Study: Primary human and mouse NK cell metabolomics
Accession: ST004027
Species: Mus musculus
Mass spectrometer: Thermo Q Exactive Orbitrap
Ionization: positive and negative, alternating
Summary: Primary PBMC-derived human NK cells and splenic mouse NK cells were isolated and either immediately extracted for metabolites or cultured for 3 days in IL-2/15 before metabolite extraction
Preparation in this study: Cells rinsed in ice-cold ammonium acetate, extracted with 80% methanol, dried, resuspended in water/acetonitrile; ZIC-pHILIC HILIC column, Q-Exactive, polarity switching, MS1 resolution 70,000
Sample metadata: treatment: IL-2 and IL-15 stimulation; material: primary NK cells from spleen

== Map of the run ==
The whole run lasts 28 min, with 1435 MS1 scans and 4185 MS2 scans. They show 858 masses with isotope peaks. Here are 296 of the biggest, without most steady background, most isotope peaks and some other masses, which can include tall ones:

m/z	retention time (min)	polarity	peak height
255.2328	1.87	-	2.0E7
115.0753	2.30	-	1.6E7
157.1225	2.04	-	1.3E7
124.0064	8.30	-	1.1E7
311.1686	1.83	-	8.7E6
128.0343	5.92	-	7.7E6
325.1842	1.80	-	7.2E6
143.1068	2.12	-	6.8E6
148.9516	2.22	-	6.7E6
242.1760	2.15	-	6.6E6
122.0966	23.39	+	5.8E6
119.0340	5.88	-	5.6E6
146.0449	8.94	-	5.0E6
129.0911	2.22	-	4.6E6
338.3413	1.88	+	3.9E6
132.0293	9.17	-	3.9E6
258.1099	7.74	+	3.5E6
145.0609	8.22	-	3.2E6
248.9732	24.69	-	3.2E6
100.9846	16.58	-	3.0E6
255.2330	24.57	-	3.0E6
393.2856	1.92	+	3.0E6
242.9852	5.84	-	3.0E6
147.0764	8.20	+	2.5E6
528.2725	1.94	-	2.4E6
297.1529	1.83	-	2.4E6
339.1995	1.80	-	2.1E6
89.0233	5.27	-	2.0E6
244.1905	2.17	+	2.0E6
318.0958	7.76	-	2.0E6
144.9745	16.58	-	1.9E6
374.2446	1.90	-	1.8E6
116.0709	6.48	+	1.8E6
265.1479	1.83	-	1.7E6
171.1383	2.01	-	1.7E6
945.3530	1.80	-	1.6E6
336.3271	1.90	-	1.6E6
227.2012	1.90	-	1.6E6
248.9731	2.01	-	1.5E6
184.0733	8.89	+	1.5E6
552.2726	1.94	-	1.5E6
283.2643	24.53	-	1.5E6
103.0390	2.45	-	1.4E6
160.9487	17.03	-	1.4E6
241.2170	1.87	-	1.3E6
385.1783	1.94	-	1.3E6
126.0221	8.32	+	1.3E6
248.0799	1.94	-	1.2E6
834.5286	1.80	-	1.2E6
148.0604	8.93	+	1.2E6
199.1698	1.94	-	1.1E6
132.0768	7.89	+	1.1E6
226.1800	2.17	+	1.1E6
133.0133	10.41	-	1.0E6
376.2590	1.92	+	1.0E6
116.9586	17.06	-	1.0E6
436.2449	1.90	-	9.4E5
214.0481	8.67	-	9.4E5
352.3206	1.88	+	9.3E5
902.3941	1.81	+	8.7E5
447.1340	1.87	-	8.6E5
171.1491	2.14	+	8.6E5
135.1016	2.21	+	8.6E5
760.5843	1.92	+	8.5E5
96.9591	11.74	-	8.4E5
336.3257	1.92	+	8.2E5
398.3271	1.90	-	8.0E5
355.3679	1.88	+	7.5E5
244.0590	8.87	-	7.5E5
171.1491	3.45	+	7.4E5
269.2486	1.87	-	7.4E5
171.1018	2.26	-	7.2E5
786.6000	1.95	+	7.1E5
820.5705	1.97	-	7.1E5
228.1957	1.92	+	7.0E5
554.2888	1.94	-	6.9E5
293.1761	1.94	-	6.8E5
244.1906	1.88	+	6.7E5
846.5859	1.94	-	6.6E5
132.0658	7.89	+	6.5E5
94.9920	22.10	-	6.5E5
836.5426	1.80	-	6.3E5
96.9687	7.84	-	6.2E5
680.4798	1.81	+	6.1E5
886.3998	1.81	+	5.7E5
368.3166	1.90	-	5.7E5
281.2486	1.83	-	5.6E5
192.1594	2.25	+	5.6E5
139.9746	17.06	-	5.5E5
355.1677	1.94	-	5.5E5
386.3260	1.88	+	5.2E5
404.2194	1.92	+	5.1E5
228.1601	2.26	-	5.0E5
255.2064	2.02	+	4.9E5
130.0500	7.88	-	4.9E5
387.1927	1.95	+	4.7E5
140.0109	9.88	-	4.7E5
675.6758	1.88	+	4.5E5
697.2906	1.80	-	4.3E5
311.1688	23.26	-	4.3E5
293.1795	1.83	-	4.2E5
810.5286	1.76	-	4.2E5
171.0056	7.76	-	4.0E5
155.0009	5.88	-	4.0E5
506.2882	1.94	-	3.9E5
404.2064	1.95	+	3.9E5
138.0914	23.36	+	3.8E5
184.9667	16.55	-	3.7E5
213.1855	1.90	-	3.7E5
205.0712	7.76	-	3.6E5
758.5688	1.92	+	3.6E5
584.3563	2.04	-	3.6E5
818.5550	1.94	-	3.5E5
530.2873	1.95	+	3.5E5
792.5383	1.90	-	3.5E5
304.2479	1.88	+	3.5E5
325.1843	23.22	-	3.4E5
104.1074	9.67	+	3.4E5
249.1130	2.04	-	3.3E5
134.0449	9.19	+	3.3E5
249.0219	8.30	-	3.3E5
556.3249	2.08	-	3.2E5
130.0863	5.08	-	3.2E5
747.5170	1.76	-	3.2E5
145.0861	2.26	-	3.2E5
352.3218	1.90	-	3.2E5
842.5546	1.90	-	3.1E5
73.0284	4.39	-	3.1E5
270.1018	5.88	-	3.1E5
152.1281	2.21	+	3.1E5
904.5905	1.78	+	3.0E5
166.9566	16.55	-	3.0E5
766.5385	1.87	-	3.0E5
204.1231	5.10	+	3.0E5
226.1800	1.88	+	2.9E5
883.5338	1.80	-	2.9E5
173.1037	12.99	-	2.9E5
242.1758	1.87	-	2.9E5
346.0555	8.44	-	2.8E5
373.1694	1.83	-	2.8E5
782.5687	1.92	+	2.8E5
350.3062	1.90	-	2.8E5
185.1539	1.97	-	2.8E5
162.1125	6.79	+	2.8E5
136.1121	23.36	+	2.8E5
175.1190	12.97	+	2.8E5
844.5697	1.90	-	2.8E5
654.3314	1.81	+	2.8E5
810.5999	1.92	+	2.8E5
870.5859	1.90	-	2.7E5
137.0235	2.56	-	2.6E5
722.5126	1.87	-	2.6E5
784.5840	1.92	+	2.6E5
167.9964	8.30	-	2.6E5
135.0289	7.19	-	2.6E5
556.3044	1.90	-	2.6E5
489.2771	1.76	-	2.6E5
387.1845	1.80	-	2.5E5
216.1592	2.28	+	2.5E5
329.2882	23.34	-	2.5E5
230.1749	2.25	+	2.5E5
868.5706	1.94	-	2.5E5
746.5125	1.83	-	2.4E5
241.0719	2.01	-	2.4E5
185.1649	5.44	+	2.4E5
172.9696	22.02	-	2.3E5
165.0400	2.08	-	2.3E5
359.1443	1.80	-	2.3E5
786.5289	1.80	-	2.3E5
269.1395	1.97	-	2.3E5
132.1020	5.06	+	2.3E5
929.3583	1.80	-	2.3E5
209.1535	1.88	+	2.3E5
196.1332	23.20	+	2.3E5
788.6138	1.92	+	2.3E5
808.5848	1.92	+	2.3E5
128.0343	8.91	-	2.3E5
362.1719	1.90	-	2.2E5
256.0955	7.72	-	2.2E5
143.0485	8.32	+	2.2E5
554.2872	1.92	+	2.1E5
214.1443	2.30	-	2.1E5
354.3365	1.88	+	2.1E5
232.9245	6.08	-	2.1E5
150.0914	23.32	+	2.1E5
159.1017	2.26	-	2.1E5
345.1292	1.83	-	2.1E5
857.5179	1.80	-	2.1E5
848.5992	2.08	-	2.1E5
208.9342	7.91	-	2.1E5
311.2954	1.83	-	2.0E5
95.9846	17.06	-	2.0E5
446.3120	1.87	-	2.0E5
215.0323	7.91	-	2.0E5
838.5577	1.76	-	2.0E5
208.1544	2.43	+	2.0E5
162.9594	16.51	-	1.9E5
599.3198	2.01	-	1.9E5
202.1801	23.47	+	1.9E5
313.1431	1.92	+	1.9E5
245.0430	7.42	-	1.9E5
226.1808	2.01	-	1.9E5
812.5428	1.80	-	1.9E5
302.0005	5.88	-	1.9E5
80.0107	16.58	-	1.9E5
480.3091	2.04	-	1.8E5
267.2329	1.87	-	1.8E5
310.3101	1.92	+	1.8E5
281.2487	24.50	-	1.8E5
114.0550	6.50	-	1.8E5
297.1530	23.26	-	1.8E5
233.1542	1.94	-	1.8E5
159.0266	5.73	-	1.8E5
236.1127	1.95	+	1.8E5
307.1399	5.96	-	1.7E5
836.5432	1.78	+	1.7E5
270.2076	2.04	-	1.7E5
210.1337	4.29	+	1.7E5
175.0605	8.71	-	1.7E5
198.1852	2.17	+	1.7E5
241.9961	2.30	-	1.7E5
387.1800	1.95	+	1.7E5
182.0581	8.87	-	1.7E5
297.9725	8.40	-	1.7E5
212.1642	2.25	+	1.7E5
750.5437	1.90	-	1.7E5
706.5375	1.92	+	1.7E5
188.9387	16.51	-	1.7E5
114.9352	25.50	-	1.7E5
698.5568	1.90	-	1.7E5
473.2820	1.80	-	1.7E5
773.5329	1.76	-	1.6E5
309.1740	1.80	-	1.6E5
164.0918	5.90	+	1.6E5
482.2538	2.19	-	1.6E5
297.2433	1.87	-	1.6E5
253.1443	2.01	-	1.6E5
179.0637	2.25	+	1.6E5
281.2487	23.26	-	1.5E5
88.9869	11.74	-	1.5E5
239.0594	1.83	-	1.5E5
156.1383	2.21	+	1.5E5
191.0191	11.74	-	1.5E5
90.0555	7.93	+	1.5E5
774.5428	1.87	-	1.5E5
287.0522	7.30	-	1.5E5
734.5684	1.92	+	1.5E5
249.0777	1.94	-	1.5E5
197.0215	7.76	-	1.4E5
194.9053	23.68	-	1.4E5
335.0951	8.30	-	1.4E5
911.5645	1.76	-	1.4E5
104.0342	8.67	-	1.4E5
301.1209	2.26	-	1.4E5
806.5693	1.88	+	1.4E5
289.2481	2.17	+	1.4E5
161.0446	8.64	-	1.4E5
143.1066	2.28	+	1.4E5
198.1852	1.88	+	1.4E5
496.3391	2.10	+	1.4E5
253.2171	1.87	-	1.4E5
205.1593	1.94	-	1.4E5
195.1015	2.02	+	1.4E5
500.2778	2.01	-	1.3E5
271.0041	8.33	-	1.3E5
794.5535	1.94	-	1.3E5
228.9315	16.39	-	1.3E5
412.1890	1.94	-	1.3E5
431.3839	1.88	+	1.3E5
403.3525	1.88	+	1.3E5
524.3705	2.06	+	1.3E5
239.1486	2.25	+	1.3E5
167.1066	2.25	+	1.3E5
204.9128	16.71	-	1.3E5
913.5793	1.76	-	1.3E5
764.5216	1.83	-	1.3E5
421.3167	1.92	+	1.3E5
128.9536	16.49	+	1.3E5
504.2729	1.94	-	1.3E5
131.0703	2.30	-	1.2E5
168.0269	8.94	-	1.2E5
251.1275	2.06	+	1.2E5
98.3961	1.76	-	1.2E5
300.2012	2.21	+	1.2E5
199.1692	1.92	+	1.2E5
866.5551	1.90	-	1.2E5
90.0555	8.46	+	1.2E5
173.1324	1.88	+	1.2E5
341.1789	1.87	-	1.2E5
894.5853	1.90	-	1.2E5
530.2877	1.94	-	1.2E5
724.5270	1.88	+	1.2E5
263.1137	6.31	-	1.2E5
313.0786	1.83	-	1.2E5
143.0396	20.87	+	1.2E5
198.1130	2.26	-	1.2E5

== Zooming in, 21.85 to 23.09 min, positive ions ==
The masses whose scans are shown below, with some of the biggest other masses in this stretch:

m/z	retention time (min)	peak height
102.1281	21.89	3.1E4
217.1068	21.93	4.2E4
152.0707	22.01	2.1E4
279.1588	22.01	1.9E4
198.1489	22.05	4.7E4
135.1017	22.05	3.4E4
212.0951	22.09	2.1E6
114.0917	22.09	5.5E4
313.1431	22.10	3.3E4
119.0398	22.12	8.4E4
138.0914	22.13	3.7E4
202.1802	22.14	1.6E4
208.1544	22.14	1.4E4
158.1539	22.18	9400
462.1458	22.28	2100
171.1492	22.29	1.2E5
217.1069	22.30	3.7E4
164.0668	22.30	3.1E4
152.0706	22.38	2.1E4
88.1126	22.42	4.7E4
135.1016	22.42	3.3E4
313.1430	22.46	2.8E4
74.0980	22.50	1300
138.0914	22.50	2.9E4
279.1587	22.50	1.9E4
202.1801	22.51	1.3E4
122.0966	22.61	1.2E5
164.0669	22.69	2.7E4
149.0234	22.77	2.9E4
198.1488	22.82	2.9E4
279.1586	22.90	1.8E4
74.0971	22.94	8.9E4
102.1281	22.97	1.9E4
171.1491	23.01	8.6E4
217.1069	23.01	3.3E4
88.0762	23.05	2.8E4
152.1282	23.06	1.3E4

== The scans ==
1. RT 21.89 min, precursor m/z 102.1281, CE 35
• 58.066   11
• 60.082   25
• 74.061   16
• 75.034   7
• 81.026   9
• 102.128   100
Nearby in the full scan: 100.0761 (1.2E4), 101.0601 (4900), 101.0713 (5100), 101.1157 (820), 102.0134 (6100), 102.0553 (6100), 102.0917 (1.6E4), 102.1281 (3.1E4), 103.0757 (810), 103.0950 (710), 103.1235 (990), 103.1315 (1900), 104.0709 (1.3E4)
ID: Composition C6H16N+; not identified further.
Peak formulas, by exact mass:
  102.128 C6H16N+ precursor
  60.082 C3H10N+ (loss of C3H6)
  58.066 C3H8N+ (loss of C3H8)

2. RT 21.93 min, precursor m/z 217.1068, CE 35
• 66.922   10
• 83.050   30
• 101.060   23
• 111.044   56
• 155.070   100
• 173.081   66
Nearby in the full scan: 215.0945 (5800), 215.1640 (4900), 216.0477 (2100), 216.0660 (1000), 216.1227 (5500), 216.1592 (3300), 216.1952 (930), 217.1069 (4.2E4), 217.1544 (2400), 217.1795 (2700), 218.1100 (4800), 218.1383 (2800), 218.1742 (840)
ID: Tentatively Lactone G (AA-DEG), O=C1CCCCC(=O)OCCOCCO1 (C10H16O5, [M+H]+). A better scan would help confirm this.
Ranked candidates:
  Lactone G (AA-DEG), O=C1CCCCC(=O)OCCOCCO1 as [M+H]+, p=63%
  bis(2-hydroxyethyl) hexanedioate, O=C(CCCCC(=O)OCCO)OCCO as [M+H-H2O]+, p=6%
  6-[2-(2-hydroxyethoxy)ethoxy]-6-oxohexanoic acid, O=C(O)CCCCC(=O)OCCOCCO as [M+H-H2O]+, p=5%
  something else, p=26%
Peak formulas, by exact mass:
  173.081 C8H13O4+ (loss of C2H4O)
  155.070 C8H11O3+ (loss of C2H6O2)
  111.044 C6H7O2+
  101.060 C5H9O2+
  83.050 C5H7O+

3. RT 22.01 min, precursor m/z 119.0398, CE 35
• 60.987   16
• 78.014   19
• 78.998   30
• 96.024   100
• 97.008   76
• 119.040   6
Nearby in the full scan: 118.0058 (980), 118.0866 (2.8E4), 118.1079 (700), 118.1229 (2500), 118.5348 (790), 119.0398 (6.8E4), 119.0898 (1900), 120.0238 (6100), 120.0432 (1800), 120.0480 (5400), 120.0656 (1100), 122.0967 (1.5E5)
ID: Likely aluminium adduct ion: AlC2H8N2O2+. A better scan would help confirm this.

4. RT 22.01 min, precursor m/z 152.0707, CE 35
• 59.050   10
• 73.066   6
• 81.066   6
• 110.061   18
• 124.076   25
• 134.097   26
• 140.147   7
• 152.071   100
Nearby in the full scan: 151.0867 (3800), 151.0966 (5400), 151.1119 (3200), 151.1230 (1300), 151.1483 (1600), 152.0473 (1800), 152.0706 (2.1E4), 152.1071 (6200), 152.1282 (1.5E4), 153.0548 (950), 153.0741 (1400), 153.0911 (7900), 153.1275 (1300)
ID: Composition C8H10NO2+; not identified further. The spectrum may be mixed.
Ranked candidates for C8H9NO2 [M+H]+:
  Acetaminophen, CC(=O)Nc1ccc(O)cc1, p=12%
  something else, p=88%
Peak formulas, by exact mass:
  152.071 C8H10NO2+ precursor
  124.076 C7H10NO+ (loss of CO)
  110.061 C6H8NO+ (loss of C2H2O)
  59.050 C3H7O+ (loss of C5H3NO)

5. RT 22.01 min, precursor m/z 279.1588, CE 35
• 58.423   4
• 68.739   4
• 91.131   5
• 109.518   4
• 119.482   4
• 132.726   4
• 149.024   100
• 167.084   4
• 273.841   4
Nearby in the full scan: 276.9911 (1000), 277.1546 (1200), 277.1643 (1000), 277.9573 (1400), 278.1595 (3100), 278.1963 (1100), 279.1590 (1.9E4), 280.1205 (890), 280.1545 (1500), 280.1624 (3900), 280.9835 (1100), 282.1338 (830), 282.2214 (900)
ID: Likely formula C16H22O4 ([M+H]+, ion C16H23O4+). Class: Benzene and substituted derivatives.
Peak formulas, by exact mass:
  149.024 C8H5O3+

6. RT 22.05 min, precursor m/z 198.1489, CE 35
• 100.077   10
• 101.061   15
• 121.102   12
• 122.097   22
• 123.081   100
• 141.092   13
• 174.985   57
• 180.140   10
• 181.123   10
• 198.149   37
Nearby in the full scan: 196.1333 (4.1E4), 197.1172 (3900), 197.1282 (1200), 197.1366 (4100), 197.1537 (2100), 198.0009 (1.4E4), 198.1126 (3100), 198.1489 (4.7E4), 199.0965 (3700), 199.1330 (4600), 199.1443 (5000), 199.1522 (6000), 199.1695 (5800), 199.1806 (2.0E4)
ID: Composition C11H20NO2+; not identified further.
Peak formulas, by exact mass:
  198.149 C11H20NO2+ precursor
  181.123 C11H17O2+ (loss of NH3)
  180.140 C11H18NO+ (loss of H2O)
  141.092 C8H13O2+ (loss of C3H7N)
  123.081 C8H11O+ (loss of C3H9NO)
  122.097 C8H12N+ (loss of C3H8O2)
  121.102 C9H13+ (loss of C2H7NO2)
  101.061 C5H9O2+ (loss of C6H11N)
  100.077 C5H10NO+ (loss of C6H10O)

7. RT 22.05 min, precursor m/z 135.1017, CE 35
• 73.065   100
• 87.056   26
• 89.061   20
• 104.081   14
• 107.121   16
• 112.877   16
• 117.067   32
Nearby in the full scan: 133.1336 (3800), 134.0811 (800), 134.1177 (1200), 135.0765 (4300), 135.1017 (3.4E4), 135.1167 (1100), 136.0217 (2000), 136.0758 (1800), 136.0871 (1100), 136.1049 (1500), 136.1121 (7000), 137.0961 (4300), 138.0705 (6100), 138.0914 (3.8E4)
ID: Tentatively 2-(2-Ethoxyethoxy)ethanol, CCOCCOCCO or a related isomer (C6H14O3, [M+H]+). Class: Organooxygen compounds.
Ranked candidates for C6H14O3 [M+H]+:
  2-(2-Ethoxyethoxy)ethanol, CCOCCOCCO, p=46%
  something else, p=54%
Peak formulas, by exact mass:
  89.061 C4H9O2+ (loss of C2H6O)
  73.065 C4H9O+ (loss of C2H6O2)

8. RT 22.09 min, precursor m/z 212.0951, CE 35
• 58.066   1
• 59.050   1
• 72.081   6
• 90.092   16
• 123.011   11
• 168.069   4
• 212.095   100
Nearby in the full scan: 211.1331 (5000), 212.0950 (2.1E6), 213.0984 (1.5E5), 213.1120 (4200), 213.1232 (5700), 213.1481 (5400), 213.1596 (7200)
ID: Composition C7H18NO4S+; not identified further.
Peak formulas, by exact mass:
  212.095 C7H18NO4S+ precursor
  168.069 C5H14NO3S+ (loss of C2H4O)
  123.011 C3H7O3S+ (loss of C4H11NO)
  90.092 C4H12NO+
  72.081 C4H10N+
  59.050 C3H7O+

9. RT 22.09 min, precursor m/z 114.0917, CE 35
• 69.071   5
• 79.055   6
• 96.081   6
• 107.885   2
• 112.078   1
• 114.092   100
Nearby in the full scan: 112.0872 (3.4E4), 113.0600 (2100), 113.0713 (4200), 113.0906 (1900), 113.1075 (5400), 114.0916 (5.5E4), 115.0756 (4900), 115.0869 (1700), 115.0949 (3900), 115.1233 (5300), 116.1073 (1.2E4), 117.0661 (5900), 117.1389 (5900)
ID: Likely formula C6H11NO ([M+H]+, ion C6H12NO+).
Ranked candidates:
  Caprolactam, OC1=NCCCCC1 as [M+H]+, p=48%
  Cyclohexanone oxime, ON=C1CCCCC1 as [M+H]+, p=14%
  Aminocaproic acid, NCCCCCC(=O)O as [M+H-H2O]+, p=14%
  something else, p=24%
Peak formulas, by exact mass:
  114.092 C6H12NO+ precursor
  96.081 C6H10N+ (loss of H2O)
  79.055 C6H7+ (loss of H2O + NH3)
  69.071 C5H9+ (loss of CH3NO)

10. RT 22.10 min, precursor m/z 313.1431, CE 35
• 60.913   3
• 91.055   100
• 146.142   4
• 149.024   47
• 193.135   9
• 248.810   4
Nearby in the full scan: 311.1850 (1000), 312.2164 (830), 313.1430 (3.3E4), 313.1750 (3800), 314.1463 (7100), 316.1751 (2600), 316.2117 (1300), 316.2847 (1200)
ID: Likely Benzyl butyl phthalate, CCCCOC(=O)c1ccccc1C(=O)OCc1ccccc1 or a close isomer (C19H20O4, [M+H]+).
Peak formulas, by exact mass:
  149.024 C8H5O3+
  91.055 C7H7+

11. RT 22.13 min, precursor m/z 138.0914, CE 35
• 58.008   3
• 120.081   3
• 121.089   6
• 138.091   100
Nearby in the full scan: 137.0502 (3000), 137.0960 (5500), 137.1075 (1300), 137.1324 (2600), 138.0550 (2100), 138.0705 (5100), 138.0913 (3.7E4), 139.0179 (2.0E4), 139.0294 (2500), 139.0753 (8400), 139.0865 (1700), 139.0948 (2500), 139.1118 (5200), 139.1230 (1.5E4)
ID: Likely formula C8H11NO ([M+H]+, ion C8H12NO+).
Ranked candidates for C8H11NO [M+H]+:
  N-(2-ethenylcyclohex-2-en-1-ylidene)hydroxylamine, C=CC1=CCCCC1=NO, p=26%
  N-(2,6-dimethylphenyl)hydroxylamine, Cc1cccc(C)c1NO, p=5%
  something else, p=69%
Peak formulas, by exact mass:
  138.091 C8H12NO+ precursor
  120.081 C8H10N+ (loss of H2O)

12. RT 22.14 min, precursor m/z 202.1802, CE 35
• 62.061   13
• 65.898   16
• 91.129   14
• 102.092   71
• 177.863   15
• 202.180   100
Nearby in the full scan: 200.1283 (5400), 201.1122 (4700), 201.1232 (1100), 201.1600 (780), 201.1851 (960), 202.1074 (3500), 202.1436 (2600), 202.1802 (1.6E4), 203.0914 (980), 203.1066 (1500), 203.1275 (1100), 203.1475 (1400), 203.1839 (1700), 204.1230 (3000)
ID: [M+H]+ of C11H23NO2, probably 4-Hydroxy-1-(2-hydroxyethyl)-2,2,6,6-tetramethylpiperidine, CC1(C)CC(O)CC(C)(C)N1CCO.
Ranked candidates for C11H23NO2 [M+H]+:
  4-Hydroxy-1-(2-hydroxyethyl)-2,2,6,6-tetramethylpiperidine, CC1(C)CC(O)CC(C)(C)N1CCO, p=78%
  something else, p=22%
Peak formulas, by exact mass:
  202.180 C11H24NO2+ precursor
  102.092 C5H12NO+
  62.061 C2H8NO+

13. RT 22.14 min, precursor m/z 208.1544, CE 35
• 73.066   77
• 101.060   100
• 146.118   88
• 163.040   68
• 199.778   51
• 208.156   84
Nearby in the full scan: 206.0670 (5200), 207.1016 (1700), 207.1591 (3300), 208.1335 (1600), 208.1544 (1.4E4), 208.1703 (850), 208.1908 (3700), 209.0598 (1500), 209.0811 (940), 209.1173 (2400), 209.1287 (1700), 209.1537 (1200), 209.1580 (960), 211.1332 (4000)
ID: Tentative composition C9H22NO4+. Another ion of the same compound would help confirm this.
Peak formulas, by exact mass:
  208.156 C9H22NO4+ precursor
  101.060 C5H9O2+
  73.066 C4H9O+

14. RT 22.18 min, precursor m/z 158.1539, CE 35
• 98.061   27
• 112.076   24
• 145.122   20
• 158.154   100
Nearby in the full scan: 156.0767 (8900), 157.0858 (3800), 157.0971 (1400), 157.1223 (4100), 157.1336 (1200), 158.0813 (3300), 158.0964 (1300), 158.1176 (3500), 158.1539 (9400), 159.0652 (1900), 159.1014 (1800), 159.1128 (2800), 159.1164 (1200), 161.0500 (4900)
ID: Tentative composition C9H20NO+.

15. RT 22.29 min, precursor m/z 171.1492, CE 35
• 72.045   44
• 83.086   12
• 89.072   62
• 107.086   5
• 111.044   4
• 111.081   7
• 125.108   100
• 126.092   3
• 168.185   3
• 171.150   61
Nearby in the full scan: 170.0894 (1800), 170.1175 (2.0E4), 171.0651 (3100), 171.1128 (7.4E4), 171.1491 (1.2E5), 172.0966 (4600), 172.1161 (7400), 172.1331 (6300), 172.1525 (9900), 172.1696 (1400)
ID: Likely formula C9H18N2O ([M+H]+, ion C9H19N2O+).
Peak formulas, by exact mass:
  171.150 C9H19N2O+ precursor
  125.108 C7H13N2+ (loss of C2H6O)
  111.081 C7H11O+ (loss of C2H8N2)
  107.086 C8H11+
  89.072 C3H9N2O+ (loss of C6H10)
  83.086 C6H11+ (loss of C3H8N2O)
  72.045 C3H6NO+ (loss of C6H13N)

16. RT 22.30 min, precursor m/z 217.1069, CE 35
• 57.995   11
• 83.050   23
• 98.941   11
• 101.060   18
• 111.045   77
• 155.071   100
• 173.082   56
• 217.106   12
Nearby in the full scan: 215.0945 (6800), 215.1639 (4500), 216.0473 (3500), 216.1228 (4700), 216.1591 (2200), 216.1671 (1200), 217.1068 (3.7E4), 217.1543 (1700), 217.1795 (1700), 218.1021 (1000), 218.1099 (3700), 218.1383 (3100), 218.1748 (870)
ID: Tentative composition C10H17O5+. This spectrum alone may not be enough to confirm it.
Ranked candidates:
  Lactone G (AA-DEG), O=C1CCCCC(=O)OCCOCCO1 as [M+H]+, p=27%
  bis(2-hydroxyethyl) hexanedioate, O=C(CCCCC(=O)OCCO)OCCO as [M+H-H2O]+, p=11%
  something else, p=62%
Peak formulas, by exact mass:
  217.106 C10H17O5+ precursor
  173.082 C8H13O4+ (loss of C2H4O)
  155.071 C8H11O3+ (loss of C2H6O2)
  111.045 C6H7O2+
  101.060 C5H9O2+
  83.050 C5H7O+

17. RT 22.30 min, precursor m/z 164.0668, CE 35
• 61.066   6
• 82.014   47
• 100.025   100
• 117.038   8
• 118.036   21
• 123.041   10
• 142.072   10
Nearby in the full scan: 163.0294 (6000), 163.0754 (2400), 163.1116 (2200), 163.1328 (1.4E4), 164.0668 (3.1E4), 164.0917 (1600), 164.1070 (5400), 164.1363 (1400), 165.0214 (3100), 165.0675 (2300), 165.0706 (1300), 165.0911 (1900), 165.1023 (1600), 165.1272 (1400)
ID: Likely magnesium adduct ion: MgC6H10N3O+.

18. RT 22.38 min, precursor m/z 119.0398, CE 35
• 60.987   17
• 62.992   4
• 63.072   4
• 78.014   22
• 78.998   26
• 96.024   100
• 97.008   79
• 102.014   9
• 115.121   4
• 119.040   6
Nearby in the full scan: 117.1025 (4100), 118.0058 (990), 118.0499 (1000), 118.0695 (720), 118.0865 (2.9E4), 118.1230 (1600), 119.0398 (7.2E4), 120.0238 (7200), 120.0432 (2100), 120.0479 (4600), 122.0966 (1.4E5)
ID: Likely aluminium adduct ion: AlC2H8N2O2+.

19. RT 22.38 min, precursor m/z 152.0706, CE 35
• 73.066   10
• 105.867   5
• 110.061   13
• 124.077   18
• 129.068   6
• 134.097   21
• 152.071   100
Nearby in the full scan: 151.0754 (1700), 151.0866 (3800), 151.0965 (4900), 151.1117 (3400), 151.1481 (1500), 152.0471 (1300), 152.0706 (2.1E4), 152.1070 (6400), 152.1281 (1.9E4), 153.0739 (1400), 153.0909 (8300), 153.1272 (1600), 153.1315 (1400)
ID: Composition C8H10NO2+; not identified further. The spectrum may be mixed.

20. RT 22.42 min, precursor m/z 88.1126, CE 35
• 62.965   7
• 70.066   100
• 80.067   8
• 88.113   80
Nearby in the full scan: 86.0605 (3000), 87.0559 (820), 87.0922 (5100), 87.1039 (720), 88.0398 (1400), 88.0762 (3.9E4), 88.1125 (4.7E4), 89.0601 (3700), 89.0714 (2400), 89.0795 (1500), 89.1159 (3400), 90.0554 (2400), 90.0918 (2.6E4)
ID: Tentative composition C5H14N+.

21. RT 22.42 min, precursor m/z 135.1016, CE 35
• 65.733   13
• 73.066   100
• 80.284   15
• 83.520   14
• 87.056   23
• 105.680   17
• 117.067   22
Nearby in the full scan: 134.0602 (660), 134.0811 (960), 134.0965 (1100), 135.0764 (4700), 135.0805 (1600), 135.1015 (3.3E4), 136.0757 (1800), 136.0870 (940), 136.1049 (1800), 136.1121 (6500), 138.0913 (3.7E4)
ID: Tentatively 2-(2-Ethoxyethoxy)ethanol, CCOCCOCCO or a related isomer (C6H14O3, [M+H]+). Some main peaks are unassigned, so the spectrum may be mixed.

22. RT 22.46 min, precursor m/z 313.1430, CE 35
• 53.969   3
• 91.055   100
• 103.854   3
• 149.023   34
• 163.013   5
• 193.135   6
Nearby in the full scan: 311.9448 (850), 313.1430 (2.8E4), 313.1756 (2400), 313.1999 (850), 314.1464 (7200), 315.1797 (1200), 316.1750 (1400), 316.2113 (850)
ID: Likely Benzyl butyl phthalate, CCCCOC(=O)c1ccccc1C(=O)OCc1ccccc1 or a close isomer (C19H20O4, [M+H]+).
Peak formulas, by exact mass:
  149.023 C8H5O3+
  91.055 C7H7+

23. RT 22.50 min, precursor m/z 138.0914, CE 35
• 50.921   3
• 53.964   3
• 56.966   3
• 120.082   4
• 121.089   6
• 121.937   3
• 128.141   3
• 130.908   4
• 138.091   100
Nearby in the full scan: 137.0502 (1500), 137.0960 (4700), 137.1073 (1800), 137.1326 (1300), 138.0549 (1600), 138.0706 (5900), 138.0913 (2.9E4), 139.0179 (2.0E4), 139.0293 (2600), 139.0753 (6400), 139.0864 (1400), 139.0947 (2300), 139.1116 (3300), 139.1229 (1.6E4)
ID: Likely formula C8H11NO ([M+H]+, ion C8H12NO+).

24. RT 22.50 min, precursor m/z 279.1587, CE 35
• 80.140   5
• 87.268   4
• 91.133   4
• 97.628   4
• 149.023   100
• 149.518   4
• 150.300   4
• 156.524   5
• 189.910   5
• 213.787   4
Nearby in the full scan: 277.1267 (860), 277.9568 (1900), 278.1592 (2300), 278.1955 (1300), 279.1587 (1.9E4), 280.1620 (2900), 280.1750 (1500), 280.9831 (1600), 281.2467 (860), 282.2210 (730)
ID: Composition C16H23O4+; not identified further.
Peak formulas, by exact mass:
  149.023 C8H5O3+

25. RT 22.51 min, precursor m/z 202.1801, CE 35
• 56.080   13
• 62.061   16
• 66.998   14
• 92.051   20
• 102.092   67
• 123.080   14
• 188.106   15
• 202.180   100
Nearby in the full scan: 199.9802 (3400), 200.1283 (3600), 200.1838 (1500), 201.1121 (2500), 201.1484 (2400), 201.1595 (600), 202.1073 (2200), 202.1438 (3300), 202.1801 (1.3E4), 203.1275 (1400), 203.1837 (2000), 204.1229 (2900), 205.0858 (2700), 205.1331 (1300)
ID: [M+H]+ of C11H23NO2, probably 4-Hydroxy-1-(2-hydroxyethyl)-2,2,6,6-tetramethylpiperidine, CC1(C)CC(O)CC(C)(C)N1CCO.
Ranked candidates for C11H23NO2 [M+H]+:
  4-Hydroxy-1-(2-hydroxyethyl)-2,2,6,6-tetramethylpiperidine, CC1(C)CC(O)CC(C)(C)N1CCO, p=82%
  something else, p=18%
Peak formulas, by exact mass:
  202.180 C11H24NO2+ precursor
  102.092 C5H12NO+
  62.061 C2H8NO+

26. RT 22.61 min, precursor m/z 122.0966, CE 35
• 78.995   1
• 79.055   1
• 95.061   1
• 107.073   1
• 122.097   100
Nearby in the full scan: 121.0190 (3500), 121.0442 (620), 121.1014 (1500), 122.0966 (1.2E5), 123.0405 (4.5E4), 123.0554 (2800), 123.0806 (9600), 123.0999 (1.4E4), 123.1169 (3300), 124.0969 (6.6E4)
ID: Likely formula C8H11N ([M+H]+, ion C8H12N+).
Peak formulas, by exact mass:
  122.097 C8H12N+ precursor
  79.055 C6H7+ (loss of C2H5N)

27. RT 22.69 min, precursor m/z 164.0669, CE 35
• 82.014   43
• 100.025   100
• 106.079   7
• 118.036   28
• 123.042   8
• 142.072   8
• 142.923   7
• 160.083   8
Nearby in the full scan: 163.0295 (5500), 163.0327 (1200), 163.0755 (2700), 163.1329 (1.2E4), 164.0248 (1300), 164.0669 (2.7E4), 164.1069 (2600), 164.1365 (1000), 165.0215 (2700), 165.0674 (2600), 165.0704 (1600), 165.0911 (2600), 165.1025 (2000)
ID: Likely magnesium adduct ion: MgC6H10N3O+.

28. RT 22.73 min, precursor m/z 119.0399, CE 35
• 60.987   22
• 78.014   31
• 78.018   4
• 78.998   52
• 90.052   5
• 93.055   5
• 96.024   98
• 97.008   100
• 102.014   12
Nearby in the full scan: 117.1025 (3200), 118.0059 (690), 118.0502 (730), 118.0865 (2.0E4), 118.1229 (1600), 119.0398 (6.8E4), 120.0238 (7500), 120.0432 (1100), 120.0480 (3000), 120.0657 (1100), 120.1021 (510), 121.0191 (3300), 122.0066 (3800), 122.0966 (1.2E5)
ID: Likely aluminium adduct ion: AlC2H8N2O2+.

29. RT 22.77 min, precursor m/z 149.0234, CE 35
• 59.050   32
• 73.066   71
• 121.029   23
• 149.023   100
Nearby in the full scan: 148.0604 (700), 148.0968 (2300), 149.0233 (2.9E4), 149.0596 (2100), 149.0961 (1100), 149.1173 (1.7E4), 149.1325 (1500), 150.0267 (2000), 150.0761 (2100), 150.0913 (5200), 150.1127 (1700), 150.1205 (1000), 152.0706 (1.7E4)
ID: Tentative composition C8H5O3+.

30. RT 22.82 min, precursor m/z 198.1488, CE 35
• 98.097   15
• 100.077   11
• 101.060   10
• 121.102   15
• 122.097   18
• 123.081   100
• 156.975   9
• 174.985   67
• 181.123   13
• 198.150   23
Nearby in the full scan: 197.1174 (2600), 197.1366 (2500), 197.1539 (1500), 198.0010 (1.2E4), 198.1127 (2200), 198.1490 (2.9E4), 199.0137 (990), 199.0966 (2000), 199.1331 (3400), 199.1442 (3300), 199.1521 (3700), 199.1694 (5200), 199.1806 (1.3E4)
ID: Composition C11H20NO2+; not identified further.
Peak formulas, by exact mass:
  198.150 C11H20NO2+ precursor
  181.123 C11H17O2+ (loss of NH3)
  123.081 C8H11O+ (loss of C3H9NO)
  122.097 C8H12N+ (loss of C3H8O2)
  121.102 C9H13+ (loss of C2H7NO2)
  101.060 C5H9O2+ (loss of C6H11N)
  100.077 C5H10NO+ (loss of C6H10O)
  98.097 C6H12N+

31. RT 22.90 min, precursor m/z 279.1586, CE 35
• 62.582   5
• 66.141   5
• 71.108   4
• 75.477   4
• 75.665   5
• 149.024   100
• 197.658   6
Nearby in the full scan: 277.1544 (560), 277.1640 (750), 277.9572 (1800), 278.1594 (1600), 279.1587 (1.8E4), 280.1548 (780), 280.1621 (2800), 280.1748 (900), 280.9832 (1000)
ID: Composition C16H23O4+; not identified further. A better scan would help confirm this.
Ranked candidates for C16H22O4 [M+H]+:
  Dibutyl phthalate, CCCCOC(=O)c1ccccc1C(=O)OCCCC, p=24%
  Diisobutyl phthalate, CC(C)COC(=O)c1ccccc1C(=O)OCC(C)C, p=6%
  Octyl hydrogen phthalate, CCCCCCCCOC(=O)c1ccccc1C(=O)O, p=4%
  MEHP, CCCCC(CC)COC(=O)c1ccccc1C(=O)O, p=4%
  something else, p=62%
Peak formulas, by exact mass:
  149.024 C8H5O3+

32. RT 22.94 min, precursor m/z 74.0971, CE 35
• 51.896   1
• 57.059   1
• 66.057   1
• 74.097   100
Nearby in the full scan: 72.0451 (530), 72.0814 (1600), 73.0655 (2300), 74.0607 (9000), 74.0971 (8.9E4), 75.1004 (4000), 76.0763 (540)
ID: Tentative composition C4H12N+.

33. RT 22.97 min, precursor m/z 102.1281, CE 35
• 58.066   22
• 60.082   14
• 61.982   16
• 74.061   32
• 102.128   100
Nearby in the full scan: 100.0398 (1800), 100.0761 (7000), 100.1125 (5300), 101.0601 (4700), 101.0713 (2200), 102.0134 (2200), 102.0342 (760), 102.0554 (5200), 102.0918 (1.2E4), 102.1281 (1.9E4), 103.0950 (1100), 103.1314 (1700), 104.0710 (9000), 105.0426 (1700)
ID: Likely formula C6H15N ([M+H]+, ion C6H16N+). The spectrum may be mixed.

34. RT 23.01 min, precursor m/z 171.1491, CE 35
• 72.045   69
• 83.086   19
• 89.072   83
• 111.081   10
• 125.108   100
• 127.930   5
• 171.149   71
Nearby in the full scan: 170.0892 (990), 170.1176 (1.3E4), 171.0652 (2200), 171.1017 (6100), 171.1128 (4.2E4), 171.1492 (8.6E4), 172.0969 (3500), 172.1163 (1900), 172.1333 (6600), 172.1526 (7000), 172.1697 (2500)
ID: Likely formula C9H18N2O ([M+H]+, ion C9H19N2O+).
Ranked candidates for C9H18N2O [M+H]+:
  3-Cyclohexyl-1,1-dimethylurea, CN(C)C(=O)NC1CCCCC1, p=33%
  something else, p=67%
Peak formulas, by exact mass:
  171.149 C9H19N2O+ precursor
  125.108 C7H13N2+ (loss of C2H6O)
  111.081 C7H11O+ (loss of C2H8N2)
  89.072 C3H9N2O+ (loss of C6H10)
  83.086 C6H11+ (loss of C3H8N2O)
  72.045 C3H6NO+ (loss of C6H13N)

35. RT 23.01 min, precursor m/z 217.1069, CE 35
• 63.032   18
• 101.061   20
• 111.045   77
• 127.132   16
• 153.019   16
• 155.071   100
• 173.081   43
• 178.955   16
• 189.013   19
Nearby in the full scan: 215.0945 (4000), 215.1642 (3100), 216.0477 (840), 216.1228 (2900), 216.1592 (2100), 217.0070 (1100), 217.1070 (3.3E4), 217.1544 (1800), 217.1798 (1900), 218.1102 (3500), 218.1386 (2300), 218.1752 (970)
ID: Tentatively Lactone G (AA-DEG), O=C1CCCCC(=O)OCCOCCO1 (C10H16O5, [M+H]+). A better scan would help confirm this.
Ranked candidates for C10H16O5 [M+H]+:
  Lactone G (AA-DEG), O=C1CCCCC(=O)OCCOCCO1, p=58%
  something else, p=42%
Peak formulas, by exact mass:
  173.081 C8H13O4+ (loss of C2H4O)
  155.071 C8H11O3+ (loss of C2H6O2)
  111.045 C6H7O2+
  101.061 C5H9O2+

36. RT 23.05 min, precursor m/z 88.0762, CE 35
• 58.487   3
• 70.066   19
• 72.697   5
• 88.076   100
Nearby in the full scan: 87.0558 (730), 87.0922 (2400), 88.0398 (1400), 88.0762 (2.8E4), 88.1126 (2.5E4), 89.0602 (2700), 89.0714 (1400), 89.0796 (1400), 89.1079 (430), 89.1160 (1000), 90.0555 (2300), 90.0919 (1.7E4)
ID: Composition C4H10NO+; not identified further. A better scan would help confirm this.
Ranked candidates:
  Diethanolamine, OCCNCCO as [M+H-H2O]+, p=23%
  1,2-dimethylaziridin-2-ol, CN1CC1(C)O as [M+H]+, p=4%
  2-(1-Aziridinyl)ethanol, OCCN1CC1 as [M+H]+, p=3%
  something else, p=70%
Peak formulas, by exact mass:
  88.076 C4H10NO+ precursor
  70.066 C4H8N+ (loss of H2O)

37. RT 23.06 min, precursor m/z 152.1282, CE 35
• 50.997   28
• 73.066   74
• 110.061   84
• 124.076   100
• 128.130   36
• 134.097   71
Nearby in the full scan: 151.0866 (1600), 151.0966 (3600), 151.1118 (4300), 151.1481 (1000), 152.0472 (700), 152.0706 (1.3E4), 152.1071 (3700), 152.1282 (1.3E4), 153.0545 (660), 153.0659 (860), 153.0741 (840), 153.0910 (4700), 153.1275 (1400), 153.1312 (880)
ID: Composition C6H18NO3+; not identified further. Another ion of the same compound would help confirm this. The spectrum may be mixed.

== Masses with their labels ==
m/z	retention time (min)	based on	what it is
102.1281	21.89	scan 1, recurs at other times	C6H16N+ (perhaps background, or a peak's tail)
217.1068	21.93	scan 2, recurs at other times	tentatively Lactone G (AA-DEG), C10H16O5 [M+H]+, usually a lab contaminant (perhaps background, or a peak's tail)
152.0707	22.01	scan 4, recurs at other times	C8H10NO2+ (the spectrum may be mixed) (perhaps background, or a peak's tail)
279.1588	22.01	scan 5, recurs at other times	probably C16H22O4 [M+H]+ (perhaps background, or a peak's tail)
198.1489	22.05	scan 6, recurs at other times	C11H20NO2+ (perhaps background, or a peak's tail)
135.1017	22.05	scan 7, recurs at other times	tentatively 2-(2-Ethoxyethoxy)ethanol or an isomer, C6H14O3 [M+H]+, usually a lab contaminant (perhaps background, or a peak's tail)
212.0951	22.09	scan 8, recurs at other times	C7H18NO4S+ (perhaps background, or a peak's tail)
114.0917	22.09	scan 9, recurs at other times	probably C6H11NO [M+H]+ (perhaps background, or a peak's tail)
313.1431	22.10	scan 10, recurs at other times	likely Benzyl butyl phthalate or an isomer, C19H20O4 [M+H]+, usually a lab contaminant (perhaps background, or a peak's tail)
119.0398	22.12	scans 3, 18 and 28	probably an aluminium adduct ion
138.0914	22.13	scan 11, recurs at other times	probably C8H11NO [M+H]+ (perhaps background, or a peak's tail)
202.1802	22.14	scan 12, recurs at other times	likely 4-Hydroxy-1-(2-hydroxyethyl)-2,2,6,6-tetramethylpiperidine, C11H23NO2 [M+H]+, usually a lab contaminant (perhaps background, or a peak's tail)
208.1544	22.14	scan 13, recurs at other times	tentatively C9H22NO4+ (perhaps background, or a peak's tail)
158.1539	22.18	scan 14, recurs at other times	tentatively C9H20NO+ (perhaps background, or a peak's tail)
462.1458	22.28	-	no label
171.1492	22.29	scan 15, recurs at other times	probably C9H18N2O [M+H]+ (perhaps background, or a peak's tail)
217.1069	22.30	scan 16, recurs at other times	tentatively C10H17O5+ (perhaps background, or a peak's tail)
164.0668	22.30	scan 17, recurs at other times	probably a magnesium adduct ion (perhaps background, or a peak's tail)
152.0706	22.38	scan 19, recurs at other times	probably C8H10NO2+ (the spectrum may be mixed) (perhaps background, or a peak's tail)
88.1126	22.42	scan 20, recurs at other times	tentatively C5H14N+ (perhaps background, or a peak's tail)
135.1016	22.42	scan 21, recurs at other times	tentatively 2-(2-Ethoxyethoxy)ethanol or an isomer, C6H14O3 [M+H]+ (the spectrum may be mixed), usually a lab contaminant (perhaps background, or a peak's tail)
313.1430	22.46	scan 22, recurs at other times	likely Benzyl butyl phthalate or an isomer, C19H20O4 [M+H]+, usually a lab contaminant (perhaps background, or a peak's tail)
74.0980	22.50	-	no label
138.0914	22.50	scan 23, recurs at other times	probably C8H11NO [M+H]+ (perhaps background, or a peak's tail)
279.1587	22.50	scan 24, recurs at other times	C16H23O4+ (perhaps background, or a peak's tail)
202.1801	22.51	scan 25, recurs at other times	likely 4-Hydroxy-1-(2-hydroxyethyl)-2,2,6,6-tetramethylpiperidine, C11H23NO2 [M+H]+, usually a lab contaminant (perhaps background, or a peak's tail)
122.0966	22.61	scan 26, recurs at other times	probably C8H11N [M+H]+ (perhaps background, or a peak's tail)
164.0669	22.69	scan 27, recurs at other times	probably a magnesium adduct ion (perhaps background, or a peak's tail)
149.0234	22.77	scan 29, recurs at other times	tentatively C8H5O3+ (perhaps background, or a peak's tail)
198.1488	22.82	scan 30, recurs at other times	C11H20NO2+ (perhaps background, or a peak's tail)
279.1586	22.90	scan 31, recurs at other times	probably C16H23O4+ (perhaps background, or a peak's tail)
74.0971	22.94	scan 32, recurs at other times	tentatively C4H12N+ (perhaps background, or a peak's tail)
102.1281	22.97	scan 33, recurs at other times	probably C6H15N [M+H]+ (the spectrum may be mixed) (perhaps background, or a peak's tail)
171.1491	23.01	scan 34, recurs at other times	probably C9H18N2O [M+H]+ (perhaps background, or a peak's tail)
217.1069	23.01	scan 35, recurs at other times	tentatively Lactone G (AA-DEG), C10H16O5 [M+H]+, usually a lab contaminant (perhaps background, or a peak's tail)
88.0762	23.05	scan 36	probably C4H10NO+
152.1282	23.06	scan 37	probably C6H18NO3+ (the spectrum may be mixed)